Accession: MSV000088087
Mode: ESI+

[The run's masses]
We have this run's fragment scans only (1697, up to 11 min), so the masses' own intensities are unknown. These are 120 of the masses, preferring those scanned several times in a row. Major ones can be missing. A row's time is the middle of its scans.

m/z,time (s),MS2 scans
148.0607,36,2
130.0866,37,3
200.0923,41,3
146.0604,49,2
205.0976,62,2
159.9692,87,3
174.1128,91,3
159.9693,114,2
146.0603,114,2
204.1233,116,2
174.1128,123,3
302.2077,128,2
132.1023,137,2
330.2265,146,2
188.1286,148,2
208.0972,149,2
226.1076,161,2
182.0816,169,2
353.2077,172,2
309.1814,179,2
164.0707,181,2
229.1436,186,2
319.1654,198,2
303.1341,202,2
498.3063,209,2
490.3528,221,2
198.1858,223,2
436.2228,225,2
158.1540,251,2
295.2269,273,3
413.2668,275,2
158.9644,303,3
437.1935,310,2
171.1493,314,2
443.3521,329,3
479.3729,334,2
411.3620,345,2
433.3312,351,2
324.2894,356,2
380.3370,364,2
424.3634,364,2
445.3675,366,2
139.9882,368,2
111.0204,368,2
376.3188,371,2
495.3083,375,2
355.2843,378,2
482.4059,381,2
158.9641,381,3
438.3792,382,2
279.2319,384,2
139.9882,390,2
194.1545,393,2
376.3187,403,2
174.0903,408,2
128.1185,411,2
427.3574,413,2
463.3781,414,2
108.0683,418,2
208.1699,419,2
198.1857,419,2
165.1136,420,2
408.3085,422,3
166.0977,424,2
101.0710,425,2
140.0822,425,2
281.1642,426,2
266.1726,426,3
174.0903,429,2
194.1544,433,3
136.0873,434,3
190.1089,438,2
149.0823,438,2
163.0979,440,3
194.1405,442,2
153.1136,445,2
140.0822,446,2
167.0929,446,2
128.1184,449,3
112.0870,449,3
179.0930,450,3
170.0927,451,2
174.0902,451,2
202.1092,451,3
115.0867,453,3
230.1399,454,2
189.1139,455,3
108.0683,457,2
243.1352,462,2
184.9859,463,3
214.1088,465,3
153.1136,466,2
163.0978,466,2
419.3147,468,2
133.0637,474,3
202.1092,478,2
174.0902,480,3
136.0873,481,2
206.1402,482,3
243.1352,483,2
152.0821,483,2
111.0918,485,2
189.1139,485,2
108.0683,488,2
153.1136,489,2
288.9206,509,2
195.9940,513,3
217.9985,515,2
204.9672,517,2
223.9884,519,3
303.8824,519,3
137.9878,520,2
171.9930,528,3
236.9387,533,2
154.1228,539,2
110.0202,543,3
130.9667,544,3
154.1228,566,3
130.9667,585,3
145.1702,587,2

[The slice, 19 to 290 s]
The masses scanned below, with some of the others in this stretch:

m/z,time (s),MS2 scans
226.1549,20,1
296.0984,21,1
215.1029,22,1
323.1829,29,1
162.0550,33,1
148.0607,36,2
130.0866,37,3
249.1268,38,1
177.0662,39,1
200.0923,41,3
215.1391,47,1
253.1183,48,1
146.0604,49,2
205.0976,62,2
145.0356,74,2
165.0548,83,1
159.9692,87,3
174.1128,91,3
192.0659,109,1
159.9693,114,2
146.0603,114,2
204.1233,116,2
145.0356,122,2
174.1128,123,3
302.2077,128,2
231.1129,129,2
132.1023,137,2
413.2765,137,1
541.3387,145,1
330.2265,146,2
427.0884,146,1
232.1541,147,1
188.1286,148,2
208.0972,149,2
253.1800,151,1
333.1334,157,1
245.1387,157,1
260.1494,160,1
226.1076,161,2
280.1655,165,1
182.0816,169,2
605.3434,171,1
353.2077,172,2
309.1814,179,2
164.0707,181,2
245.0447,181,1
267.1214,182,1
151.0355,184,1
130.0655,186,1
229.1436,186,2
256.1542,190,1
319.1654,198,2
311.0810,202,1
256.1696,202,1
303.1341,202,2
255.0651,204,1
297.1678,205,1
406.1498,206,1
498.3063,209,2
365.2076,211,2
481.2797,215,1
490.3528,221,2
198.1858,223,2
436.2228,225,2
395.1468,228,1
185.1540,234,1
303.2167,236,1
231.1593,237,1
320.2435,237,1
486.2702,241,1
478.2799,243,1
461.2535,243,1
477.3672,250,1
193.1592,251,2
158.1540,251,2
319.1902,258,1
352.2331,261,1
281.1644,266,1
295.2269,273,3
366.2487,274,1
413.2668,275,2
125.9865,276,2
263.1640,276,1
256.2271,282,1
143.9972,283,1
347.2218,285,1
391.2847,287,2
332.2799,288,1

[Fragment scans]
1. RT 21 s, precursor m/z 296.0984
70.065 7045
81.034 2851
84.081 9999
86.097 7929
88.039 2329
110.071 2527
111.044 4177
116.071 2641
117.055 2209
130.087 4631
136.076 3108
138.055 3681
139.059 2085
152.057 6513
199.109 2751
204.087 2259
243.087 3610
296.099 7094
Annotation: By mass alone: 130.087 C6H12NO2+, 117.055 C5H9O3+, 116.071 C5H10NO2+, 110.071 C5H8N3+, 88.039 C3H6NO2+, 86.097 C5H12N+, 84.081 C5H10N+, 81.034 C5H5O+, 70.065 C4H8N+. Ranked ion formulas (unconfirmed): C11H22NO4S2+ 0.19; C10H18NO9+ 0.14.

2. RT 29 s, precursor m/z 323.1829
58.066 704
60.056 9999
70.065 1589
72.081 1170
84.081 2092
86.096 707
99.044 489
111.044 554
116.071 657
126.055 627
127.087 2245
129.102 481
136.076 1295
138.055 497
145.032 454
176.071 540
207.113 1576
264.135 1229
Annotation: By mass alone: 136.076 C8H10NO+, 127.087 C6H11N2O+, 116.071 C5H10NO2+, 111.044 C6H7O2+, 86.096 C5H12N+, 84.081 C5H10N+, 72.081 C4H10N+, 70.065 C4H8N+, 58.066 C3H8N+. Ranked ion formulas (unconfirmed): C14H23N6O3+ 0.29.

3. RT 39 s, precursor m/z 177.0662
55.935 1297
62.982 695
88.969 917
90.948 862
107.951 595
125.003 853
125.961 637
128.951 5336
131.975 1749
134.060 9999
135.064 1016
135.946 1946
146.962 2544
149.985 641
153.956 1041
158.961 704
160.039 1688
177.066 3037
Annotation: Ion formula probably C9H9N2O2+.

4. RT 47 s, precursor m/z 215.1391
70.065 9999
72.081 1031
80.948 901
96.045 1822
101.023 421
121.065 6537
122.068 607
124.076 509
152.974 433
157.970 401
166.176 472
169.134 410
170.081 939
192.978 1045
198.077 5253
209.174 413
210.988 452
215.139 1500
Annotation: C10H19N2O3+; most likely C10H18N2O3 as [M+H]+. No structure assigned.
Peak assignments:
- m/z 215.139 C10H19N2O3+ precursor
- m/z 170.081 C8H12NO3+
- m/z 169.134 C9H17N2O+
- m/z 124.076 C7H10NO+
- m/z 121.065 C8H9O+
- m/z 101.023 C4H5O3+
- m/z 96.045 C5H6NO+
- m/z 72.081 C4H10N+
- m/z 70.065 C4H8N+

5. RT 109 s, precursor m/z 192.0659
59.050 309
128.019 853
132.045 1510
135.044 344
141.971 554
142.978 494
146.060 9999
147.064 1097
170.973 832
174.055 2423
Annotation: Tentatively (2-oxo-2,3-dihydro-1H-indol-3-yl)acetic acid, O=C(O)CC1C(O)=Nc2ccccc21 (C10H9NO3, [M+H]+).
Peak assignments:
- m/z 174.055 C10H8NO2+
- m/z 146.060 C9H8NO+
- m/z 132.045 C8H6NO+
Ranked candidates for C10H9NO3 [M+H]+:
- 59% (2-oxo-2,3-dihydro-1H-indol-3-yl)acetic acid, O=C(O)CC1C(O)=Nc2ccccc21
- 5% 5-hydroxyindole-3-acetic acid, O=C(O)Cc1c[nH]c2ccc(O)cc12
- 36% not listed

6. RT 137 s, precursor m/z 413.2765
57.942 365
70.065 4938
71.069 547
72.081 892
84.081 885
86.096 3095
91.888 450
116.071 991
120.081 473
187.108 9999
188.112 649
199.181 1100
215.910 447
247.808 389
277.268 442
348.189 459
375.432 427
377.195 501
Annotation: Tentatively CCC(C)C(NC(=O)C(N)CC(C)C)C(=O)N1CCCC1C(=O)NC(C)C(=O)O or a related isomer (C20H36N4O5, [M+H]+).
Peak assignments:
- m/z 199.181 C11H23N2O+
- m/z 187.108 C8H15N2O3+
- m/z 120.081 C8H10N+
- m/z 116.071 C5H10NO2+
- m/z 86.096 C5H12N+
- m/z 84.081 C5H10N+
- m/z 72.081 C4H10N+
- m/z 70.065 C4H8N+
Ranked candidates for C20H36N4O5 [M+H]+:
- 18% CCC(C)C(NC(=O)C(N)CC(C)C)C(=O)N1CCCC1C(=O)NC(C)C(=O)O
- 6% CCC(C)C(N)C(=O)NC(C(=O)N1CCCC1C(=O)NC(C)C(=O)O)C(C)CC (in silico)
- 76% not listed

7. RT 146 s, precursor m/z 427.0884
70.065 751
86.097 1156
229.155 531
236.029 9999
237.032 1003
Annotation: By mass alone: 86.097 C5H12N+, 70.065 C4H8N+. Ranked ion formulas (unconfirmed): C12H25KN2O10P+ 0.19.

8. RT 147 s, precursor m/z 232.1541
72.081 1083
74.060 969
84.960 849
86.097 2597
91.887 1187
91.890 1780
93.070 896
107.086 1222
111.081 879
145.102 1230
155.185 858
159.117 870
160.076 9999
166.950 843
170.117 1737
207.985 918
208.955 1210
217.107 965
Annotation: Ion formula C11H22NO4+; adduct and structure open. A better scan would help confirm this. Some main peaks are unassigned, so the spectrum may be mixed.

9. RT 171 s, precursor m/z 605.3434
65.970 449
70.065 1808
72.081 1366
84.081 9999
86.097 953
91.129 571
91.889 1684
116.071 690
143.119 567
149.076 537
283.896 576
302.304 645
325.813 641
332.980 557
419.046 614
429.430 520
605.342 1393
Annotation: By mass alone: 116.071 C5H10NO2+, 86.097 C5H12N+, 84.081 C5H10N+, 72.081 C4H10N+, 70.065 C4H8N+. Ranked ion formulas (unconfirmed): C32H49N2O9+ 0.14.

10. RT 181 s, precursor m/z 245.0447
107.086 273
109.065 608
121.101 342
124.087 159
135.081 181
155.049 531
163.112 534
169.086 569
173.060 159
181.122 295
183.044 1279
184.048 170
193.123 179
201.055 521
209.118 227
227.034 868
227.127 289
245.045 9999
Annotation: Tentatively Urolithin C, O=c1oc2cc(O)ccc2c2cc(O)c(O)cc12 or a related isomer (C13H8O5, [M+H]+).

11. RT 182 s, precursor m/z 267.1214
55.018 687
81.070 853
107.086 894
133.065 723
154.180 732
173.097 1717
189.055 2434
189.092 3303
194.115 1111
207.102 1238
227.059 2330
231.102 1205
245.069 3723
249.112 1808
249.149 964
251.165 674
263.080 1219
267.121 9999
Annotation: By mass alone: 107.086 C8H11+, 81.070 C6H9+, 55.018 C3H3O+.

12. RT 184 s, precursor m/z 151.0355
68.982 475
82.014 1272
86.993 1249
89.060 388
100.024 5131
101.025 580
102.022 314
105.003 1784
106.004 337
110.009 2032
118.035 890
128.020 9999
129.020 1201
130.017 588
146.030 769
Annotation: Probably not a sample metabolite as such: magnesium adduct ion, MgC5H7N2O2+.

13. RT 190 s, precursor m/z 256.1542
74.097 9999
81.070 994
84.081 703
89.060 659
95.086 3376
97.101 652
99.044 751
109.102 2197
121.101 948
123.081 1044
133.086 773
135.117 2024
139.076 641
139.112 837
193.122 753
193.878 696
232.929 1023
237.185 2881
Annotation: Ion formula probably C13H22NO4+. Another ion of the same compound would help confirm this.
Peak assignments:
- m/z 193.122 C12H17O2+
- m/z 139.112 C9H15O+
- m/z 139.076 C8H11O2+
- m/z 135.117 C10H15+
- m/z 133.086 C6H13O3+
- m/z 123.081 C8H11O+
- m/z 121.101 C9H13+
- m/z 109.102 C8H13+
- m/z 99.044 C5H7O2+
- m/z 97.101 C7H13+
- m/z 95.086 C7H11+
- m/z 89.060 C4H9O2+
- m/z 84.081 C5H10N+
- m/z 81.070 C6H9+
- m/z 74.097 C4H12N+

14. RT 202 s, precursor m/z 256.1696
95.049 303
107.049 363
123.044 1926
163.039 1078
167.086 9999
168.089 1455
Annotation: Ion formula C17H22NO+; adduct and structure open.
Peak assignments:
- m/z 167.086 C13H11+

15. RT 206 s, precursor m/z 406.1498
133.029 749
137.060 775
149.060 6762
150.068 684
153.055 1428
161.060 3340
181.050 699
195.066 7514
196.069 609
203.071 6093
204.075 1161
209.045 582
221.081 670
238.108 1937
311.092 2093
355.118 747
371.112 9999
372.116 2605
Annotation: Ion formula C20H24NO8+; adduct and structure open.
Peak assignments:
- m/z 371.112 C20H19O7+
- m/z 311.092 C18H15O5+
- m/z 238.108 C12H16NO4+
- m/z 221.081 C12H13O4+
- m/z 209.045 C10H9O5+
- m/z 203.071 C12H11O3+
- m/z 195.066 C10H11O4+
- m/z 181.050 C9H9O4+
- m/z 161.060 C10H9O2+
- m/z 153.055 C8H9O3+
- m/z 149.060 C9H9O2+
- m/z 137.060 C8H9O2+
- m/z 133.029 C8H5O2+

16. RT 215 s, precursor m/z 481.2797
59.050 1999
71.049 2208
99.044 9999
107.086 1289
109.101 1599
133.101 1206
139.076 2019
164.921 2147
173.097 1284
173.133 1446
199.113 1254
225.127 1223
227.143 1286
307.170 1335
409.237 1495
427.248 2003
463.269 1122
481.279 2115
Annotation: Ion formula probably C26H41O8+.
Peak assignments:
- m/z 481.279 C26H41O8+ precursor
- m/z 463.269 C26H39O7+
- m/z 427.248 C26H35O5+
- m/z 409.237 C26H33O4+
- m/z 227.143 C16H19O+
- m/z 225.127 C16H17O+
- m/z 199.113 C14H15O+
- m/z 173.133 C13H17+
- m/z 173.097 C12H13O+
- m/z 139.076 C8H11O2+
- m/z 133.101 C10H13+
- m/z 109.101 C8H13+
- m/z 107.086 C8H11+
- m/z 99.044 C5H7O2+
- m/z 71.049 C4H7O+
- m/z 59.050 C3H7O+

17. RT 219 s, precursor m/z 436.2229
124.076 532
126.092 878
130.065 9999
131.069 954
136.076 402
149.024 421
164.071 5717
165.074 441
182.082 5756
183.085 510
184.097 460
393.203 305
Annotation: Ion formula probably C25H30N3O4+.
Peak assignments:
- m/z 184.097 C9H14NO3+
- m/z 182.082 C9H12NO3+
- m/z 164.071 C9H10NO2+
- m/z 149.024 C8H5O3+
- m/z 136.076 C8H10NO+
- m/z 130.065 C9H8N+
- m/z 126.092 C7H12NO+
- m/z 124.076 C7H10NO+

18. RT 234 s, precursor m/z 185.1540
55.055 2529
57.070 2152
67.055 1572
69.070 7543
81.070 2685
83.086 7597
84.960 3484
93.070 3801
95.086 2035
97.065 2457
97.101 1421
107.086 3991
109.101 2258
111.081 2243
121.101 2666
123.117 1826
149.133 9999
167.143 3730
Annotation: Ion formula C11H21O2+; adduct and structure open.
Peak assignments:
- m/z 167.143 C11H19O+
- m/z 149.133 C11H17+
- m/z 123.117 C9H15+
- m/z 121.101 C9H13+
- m/z 111.081 C7H11O+
- m/z 109.101 C8H13+
- m/z 107.086 C8H11+
- m/z 97.101 C7H13+
- m/z 97.065 C6H9O+
- m/z 95.086 C7H11+
- m/z 93.070 C7H9+
- m/z 83.086 C6H11+
- m/z 81.070 C6H9+
- m/z 69.070 C5H9+
- m/z 67.055 C5H7+
- m/z 57.070 C4H9+
- m/z 55.055 C4H7+

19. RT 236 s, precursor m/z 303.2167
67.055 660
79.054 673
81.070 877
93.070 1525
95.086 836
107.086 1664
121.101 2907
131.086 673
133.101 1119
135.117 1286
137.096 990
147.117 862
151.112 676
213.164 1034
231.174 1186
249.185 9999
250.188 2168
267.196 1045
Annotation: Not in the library, but it fragments like 13,14-dihydro Prostaglandin F1-alpha (CCCCCC(O)CCC1C(O)CC(O)C1CCCCCCC(=O)O) offset by -56.0626 = -C4H8. Ion C16H31O5+, neutral C16H30O5. The scaffold is a hypothesis.
Peak assignments:
- m/z 267.196 C16H27O3+
- m/z 249.185 C16H25O2+
- m/z 231.174 C16H23O+
- m/z 213.164 C16H21+
- m/z 147.117 C11H15+
- m/z 135.117 C10H15+
- m/z 133.101 C10H13+
- m/z 131.086 C10H11+
- m/z 121.101 C9H13+
- m/z 107.086 C8H11+
- m/z 95.086 C7H11+
- m/z 93.070 C7H9+
- m/z 81.070 C6H9+
- m/z 79.054 C6H7+
- m/z 67.055 C5H7+

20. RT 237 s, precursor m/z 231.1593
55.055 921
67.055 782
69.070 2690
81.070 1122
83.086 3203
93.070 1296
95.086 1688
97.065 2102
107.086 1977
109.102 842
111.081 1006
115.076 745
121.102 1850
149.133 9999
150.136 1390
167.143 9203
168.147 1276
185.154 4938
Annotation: C12H23O4+; most likely C12H22O4 as [M+H]+. No structure assigned. Class: Fatty Acyls.
Peak assignments:
- m/z 185.154 C11H21O2+
- m/z 167.143 C11H19O+
- m/z 149.133 C11H17+
- m/z 121.102 C9H13+
- m/z 115.076 C6H11O2+
- m/z 111.081 C7H11O+
- m/z 109.102 C8H13+
- m/z 107.086 C8H11+
- m/z 97.065 C6H9O+
- m/z 95.086 C7H11+
- m/z 93.070 C7H9+
- m/z 83.086 C6H11+
- m/z 81.070 C6H9+
- m/z 69.070 C5H9+
- m/z 67.055 C5H7+
- m/z 55.055 C4H7+
Ranked candidates for C12H22O4 [M+H]+:
- 40% Dodecanedioic acid, O=C(O)CCCCCCCCCCC(=O)O
- 60% not listed

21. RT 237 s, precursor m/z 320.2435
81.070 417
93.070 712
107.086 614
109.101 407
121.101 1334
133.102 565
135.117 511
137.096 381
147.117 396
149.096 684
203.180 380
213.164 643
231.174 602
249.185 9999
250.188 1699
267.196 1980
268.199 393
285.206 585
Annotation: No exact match. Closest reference: FA 13:1;O3 ([M+NH4]+ 278.1962), shifted by +42.0470 (+C3H6). Ion C16H34NO5+, neutral C16H30O5. The scaffold is a hypothesis.
Peak assignments:
- m/z 285.206 C16H29O4+
- m/z 267.196 C16H27O3+
- m/z 249.185 C16H25O2+
- m/z 231.174 C16H23O+
- m/z 203.180 C15H23+
- m/z 149.096 C10H13O+
- m/z 147.117 C11H15+
- m/z 137.096 C9H13O+
- m/z 135.117 C10H15+
- m/z 133.102 C10H13+
- m/z 121.101 C9H13+
- m/z 109.101 C8H13+
- m/z 107.086 C8H11+
- m/z 93.070 C7H9+
- m/z 81.070 C6H9+

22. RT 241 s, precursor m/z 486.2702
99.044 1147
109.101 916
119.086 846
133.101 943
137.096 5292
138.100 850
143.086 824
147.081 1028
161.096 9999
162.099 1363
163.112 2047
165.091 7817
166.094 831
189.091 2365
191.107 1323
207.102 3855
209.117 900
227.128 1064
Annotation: C24H40NO9+; most likely C24H36O9 as [M+NH4]+. No structure assigned.
Peak assignments:
- m/z 227.128 C12H19O4+
- m/z 209.117 C12H17O3+
- m/z 207.102 C12H15O3+
- m/z 191.107 C12H15O2+
- m/z 189.091 C12H13O2+
- m/z 165.091 C10H13O2+
- m/z 163.112 C11H15O+
- m/z 161.096 C11H13O+
- m/z 147.081 C10H11O+
- m/z 143.086 C11H11+
- m/z 137.096 C9H13O+
- m/z 133.101 C10H13+
- m/z 119.086 C9H11+
- m/z 109.101 C8H13+
- m/z 99.044 C5H7O2+

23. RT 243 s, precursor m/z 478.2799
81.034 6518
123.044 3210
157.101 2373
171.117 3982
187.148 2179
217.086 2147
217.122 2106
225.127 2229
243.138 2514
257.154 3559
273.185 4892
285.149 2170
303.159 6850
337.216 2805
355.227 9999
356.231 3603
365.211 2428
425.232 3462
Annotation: C26H40NO7+; most likely C26H36O7 as [M+NH4]+. No structure assigned.
Peak assignments:
- m/z 425.232 C26H33O5+
- m/z 365.211 C24H29O3+
- m/z 355.227 C23H31O3+
- m/z 337.216 C23H29O2+
- m/z 303.159 C18H23O4+
- m/z 285.149 C18H21O3+
- m/z 273.185 C18H25O2+
- m/z 257.154 C17H21O2+
- m/z 243.138 C16H19O2+
- m/z 225.127 C16H17O+
- m/z 217.122 C14H17O2+
- m/z 217.086 C13H13O3+
- m/z 187.148 C14H19+
- m/z 171.117 C13H15+
- m/z 157.101 C12H13+
- m/z 123.044 C7H7O2+
- m/z 81.034 C5H5O+

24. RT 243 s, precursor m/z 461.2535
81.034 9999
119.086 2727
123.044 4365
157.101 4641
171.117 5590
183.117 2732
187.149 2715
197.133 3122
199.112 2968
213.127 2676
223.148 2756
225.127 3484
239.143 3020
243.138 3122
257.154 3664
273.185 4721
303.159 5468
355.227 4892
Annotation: Appears at about the same time as scan 23, and together they fit one molecule, C26H36O7, as [M+NH4]+ there and [M+H]+ here. That would make the ion C26H37O7+.
Peak assignments:
- m/z 355.227 C23H31O3+
- m/z 303.159 C18H23O4+
- m/z 273.185 C18H25O2+
- m/z 257.154 C17H21O2+
- m/z 243.138 C16H19O2+
- m/z 239.143 C17H19O+
- m/z 225.127 C16H17O+
- m/z 223.148 C17H19+
- m/z 213.127 C15H17O+
- m/z 199.112 C14H15O+
- m/z 197.133 C15H17+
- m/z 187.149 C14H19+
- m/z 183.117 C14H15+
- m/z 171.117 C13H15+
- m/z 157.101 C12H13+
- m/z 123.044 C7H7O2+
- m/z 119.086 C9H11+
- m/z 81.034 C5H5O+

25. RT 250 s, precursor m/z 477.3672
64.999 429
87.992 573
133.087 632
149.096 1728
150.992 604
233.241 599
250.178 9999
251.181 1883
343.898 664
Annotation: C26H50N2NaO4+; most likely C13H25NO2 as [2M+Na]+. No structure assigned. Another ion of the same compound would help confirm this.
Peak assignments:
- m/z 250.178 C13H25NNaO2+
- m/z 149.096 C10H13O+

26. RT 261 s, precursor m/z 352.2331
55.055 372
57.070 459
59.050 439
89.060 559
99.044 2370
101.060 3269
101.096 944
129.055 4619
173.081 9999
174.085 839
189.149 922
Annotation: C16H34NO7+; most likely C16H30O7 as [M+NH4]+. No structure assigned.
Peak assignments:
- m/z 189.149 C10H21O3+
- m/z 173.081 C8H13O4+
- m/z 129.055 C6H9O3+
- m/z 101.096 C6H13O+
- m/z 101.060 C5H9O2+
- m/z 99.044 C5H7O2+
- m/z 89.060 C4H9O2+
- m/z 59.050 C3H7O+
- m/z 57.070 C4H9+
Ranked candidates for C16H30O7 [M+NH4]+:
- 18% CCCCOCCOCCOCCOC(=O)CCCC(=O)OC (in silico)
- 82% not listed

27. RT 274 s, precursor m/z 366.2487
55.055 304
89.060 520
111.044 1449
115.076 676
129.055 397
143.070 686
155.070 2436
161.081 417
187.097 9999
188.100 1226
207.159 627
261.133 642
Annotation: C17H36NO7+; most likely C17H32O7 as [M+NH4]+. No structure assigned.
Peak assignments:
- m/z 207.159 C10H23O4+
- m/z 187.097 C9H15O4+
- m/z 161.081 C7H13O4+
- m/z 155.070 C8H11O3+
- m/z 143.070 C7H11O3+
- m/z 115.076 C6H11O2+
- m/z 111.044 C6H7O2+
- m/z 89.060 C4H9O2+
Ranked candidates for C17H32O7 [M+NH4]+:
- 15% CCCCOCCOCCOCCOC(=O)CCCCC(=O)OC (in silico)
- 85% not listed

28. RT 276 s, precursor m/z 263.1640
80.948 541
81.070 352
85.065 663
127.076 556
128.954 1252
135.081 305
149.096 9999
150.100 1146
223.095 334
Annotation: Ranked ion formulas (unconfirmed): C16H23O3+ 0.59. Assuming C16H23O3+: fragments: 149.096 C10H13O+, 127.076 C7H11O2+, 85.065 C5H9O+.

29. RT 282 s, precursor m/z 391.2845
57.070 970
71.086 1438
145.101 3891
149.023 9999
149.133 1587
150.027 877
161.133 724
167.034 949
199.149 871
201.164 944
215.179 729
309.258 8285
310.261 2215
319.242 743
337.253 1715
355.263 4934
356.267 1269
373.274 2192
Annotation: Ion formula C24H39O4+; adduct and structure open.
Peak assignments:
- m/z 373.274 C24H37O3+
- m/z 355.263 C24H35O2+
- m/z 337.253 C24H33O+
- m/z 319.242 C24H31+
- m/z 309.258 C23H33+
- m/z 215.179 C16H23+
- m/z 201.164 C15H21+
- m/z 199.149 C15H19+
- m/z 167.034 C8H7O4+
- m/z 161.133 C12H17+
- m/z 149.133 C11H17+
- m/z 149.023 C8H5O3+
- m/z 145.101 C11H13+
- m/z 71.086 C5H11+
- m/z 57.070 C4H9+

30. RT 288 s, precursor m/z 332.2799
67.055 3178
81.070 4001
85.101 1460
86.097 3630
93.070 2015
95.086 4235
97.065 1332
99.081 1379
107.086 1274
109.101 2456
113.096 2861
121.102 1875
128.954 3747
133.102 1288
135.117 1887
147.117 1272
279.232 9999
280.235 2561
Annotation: Ion formula C18H38NO4+; adduct and structure open.
Peak assignments:
- m/z 279.232 C18H31O2+
- m/z 147.117 C11H15+
- m/z 135.117 C10H15+
- m/z 133.102 C10H13+
- m/z 121.102 C9H13+
- m/z 113.096 C7H13O+
- m/z 109.101 C8H13+
- m/z 107.086 C8H11+
- m/z 99.081 C6H11O+
- m/z 97.065 C6H9O+
- m/z 95.086 C7H11+
- m/z 93.070 C7H9+
- m/z 85.101 C6H13+
- m/z 81.070 C6H9+
- m/z 67.055 C5H7+

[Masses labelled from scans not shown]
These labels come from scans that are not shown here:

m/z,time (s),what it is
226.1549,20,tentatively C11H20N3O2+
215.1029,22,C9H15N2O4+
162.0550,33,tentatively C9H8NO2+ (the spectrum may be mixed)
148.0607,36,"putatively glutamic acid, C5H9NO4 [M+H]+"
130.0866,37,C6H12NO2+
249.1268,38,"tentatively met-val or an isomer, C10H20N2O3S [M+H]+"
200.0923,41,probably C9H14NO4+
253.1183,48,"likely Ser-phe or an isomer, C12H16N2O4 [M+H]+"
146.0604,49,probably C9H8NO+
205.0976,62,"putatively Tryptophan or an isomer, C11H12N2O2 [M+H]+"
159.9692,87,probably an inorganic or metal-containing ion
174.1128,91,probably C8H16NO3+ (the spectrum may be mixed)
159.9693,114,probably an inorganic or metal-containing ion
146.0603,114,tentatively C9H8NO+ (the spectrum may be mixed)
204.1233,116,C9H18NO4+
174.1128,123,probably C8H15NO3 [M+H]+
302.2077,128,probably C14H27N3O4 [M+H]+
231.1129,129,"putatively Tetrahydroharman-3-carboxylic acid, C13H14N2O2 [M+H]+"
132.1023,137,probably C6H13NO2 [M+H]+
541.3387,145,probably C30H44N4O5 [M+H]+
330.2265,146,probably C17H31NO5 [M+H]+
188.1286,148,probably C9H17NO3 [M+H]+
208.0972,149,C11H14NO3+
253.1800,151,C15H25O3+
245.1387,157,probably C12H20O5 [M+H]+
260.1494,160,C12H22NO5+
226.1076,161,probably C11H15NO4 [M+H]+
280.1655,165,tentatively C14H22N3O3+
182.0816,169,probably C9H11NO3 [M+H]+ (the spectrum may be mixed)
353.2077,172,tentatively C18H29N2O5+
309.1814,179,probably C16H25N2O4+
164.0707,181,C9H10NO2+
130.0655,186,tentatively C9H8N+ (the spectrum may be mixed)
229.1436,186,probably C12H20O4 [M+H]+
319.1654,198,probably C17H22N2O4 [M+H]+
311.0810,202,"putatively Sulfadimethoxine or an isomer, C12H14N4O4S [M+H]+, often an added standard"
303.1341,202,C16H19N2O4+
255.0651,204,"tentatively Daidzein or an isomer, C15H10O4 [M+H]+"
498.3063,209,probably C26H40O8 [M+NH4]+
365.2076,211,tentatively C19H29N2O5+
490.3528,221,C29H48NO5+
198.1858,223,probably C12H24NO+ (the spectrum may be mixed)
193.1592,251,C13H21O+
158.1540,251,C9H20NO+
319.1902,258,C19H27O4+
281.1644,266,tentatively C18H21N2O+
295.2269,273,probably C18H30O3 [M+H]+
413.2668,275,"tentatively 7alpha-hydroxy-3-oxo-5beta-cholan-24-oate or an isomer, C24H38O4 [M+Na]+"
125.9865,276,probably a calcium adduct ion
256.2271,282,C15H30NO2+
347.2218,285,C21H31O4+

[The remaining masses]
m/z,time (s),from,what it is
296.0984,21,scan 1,unknown
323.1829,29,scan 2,unknown
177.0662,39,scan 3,tentatively C9H9N2O2+
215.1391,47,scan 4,probably C10H18N2O3 [M+H]+
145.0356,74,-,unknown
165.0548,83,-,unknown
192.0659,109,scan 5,"tentatively (2-oxo-2,3-dihydro-1H-indol-3-yl)acetic acid, C10H9NO3 [M+H]+"
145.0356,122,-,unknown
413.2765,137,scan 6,"tentatively CCC(C)C(NC(=O)C(N)CC(C)C)C(=O)N1CCCC1C(=O)NC(C)C(=O)O or an isomer, C20H36N4O5 [M+H]+"
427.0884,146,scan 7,unknown
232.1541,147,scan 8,probably C11H22NO4+ (the spectrum may be mixed)
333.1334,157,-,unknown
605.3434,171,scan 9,unknown
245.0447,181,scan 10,"tentatively Urolithin C or an isomer, C13H8O5 [M+H]+"
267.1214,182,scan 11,unknown
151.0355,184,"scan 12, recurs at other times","probably a magnesium adduct ion (perhaps background, or a peak's tail)"
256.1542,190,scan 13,tentatively C13H22NO4+
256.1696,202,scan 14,C17H22NO+
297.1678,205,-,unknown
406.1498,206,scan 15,C20H24NO8+
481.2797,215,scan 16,tentatively C26H41O8+
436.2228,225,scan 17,tentatively C25H30N3O4+
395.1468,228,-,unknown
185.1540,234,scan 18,C11H21O2+
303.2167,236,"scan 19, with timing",probably [M+H]+ of the molecule that gives 320.2435 (C16H30O5)
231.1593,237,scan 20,probably C12H22O4 [M+H]+
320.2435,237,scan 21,probably C16H30O5 [M+NH4]+
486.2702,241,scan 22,probably C24H36O9 [M+NH4]+
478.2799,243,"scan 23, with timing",probably [M+NH4]+ of the molecule that gives 461.2535 (C26H36O7)
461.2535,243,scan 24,probably C26H36O7 [M+H]+
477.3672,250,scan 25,probably C13H25NO2 [2M+Na]+
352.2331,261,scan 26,probably C16H30O7 [M+NH4]+
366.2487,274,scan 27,probably C17H32O7 [M+NH4]+
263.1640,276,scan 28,unknown
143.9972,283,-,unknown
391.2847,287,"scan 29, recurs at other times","C24H39O4+ (perhaps background, or a peak's tail)"
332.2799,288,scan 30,C18H38NO4+

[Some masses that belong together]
- At 237 s, 2 masses probably come from one molecule, C16H30O5: 320.2435 [M+NH4]+ and 303.2167 [M+H]+.
- At 243 s, 2 masses probably come from one molecule, C26H36O7: 461.2535 [M+H]+ and 478.2799 [M+NH4]+.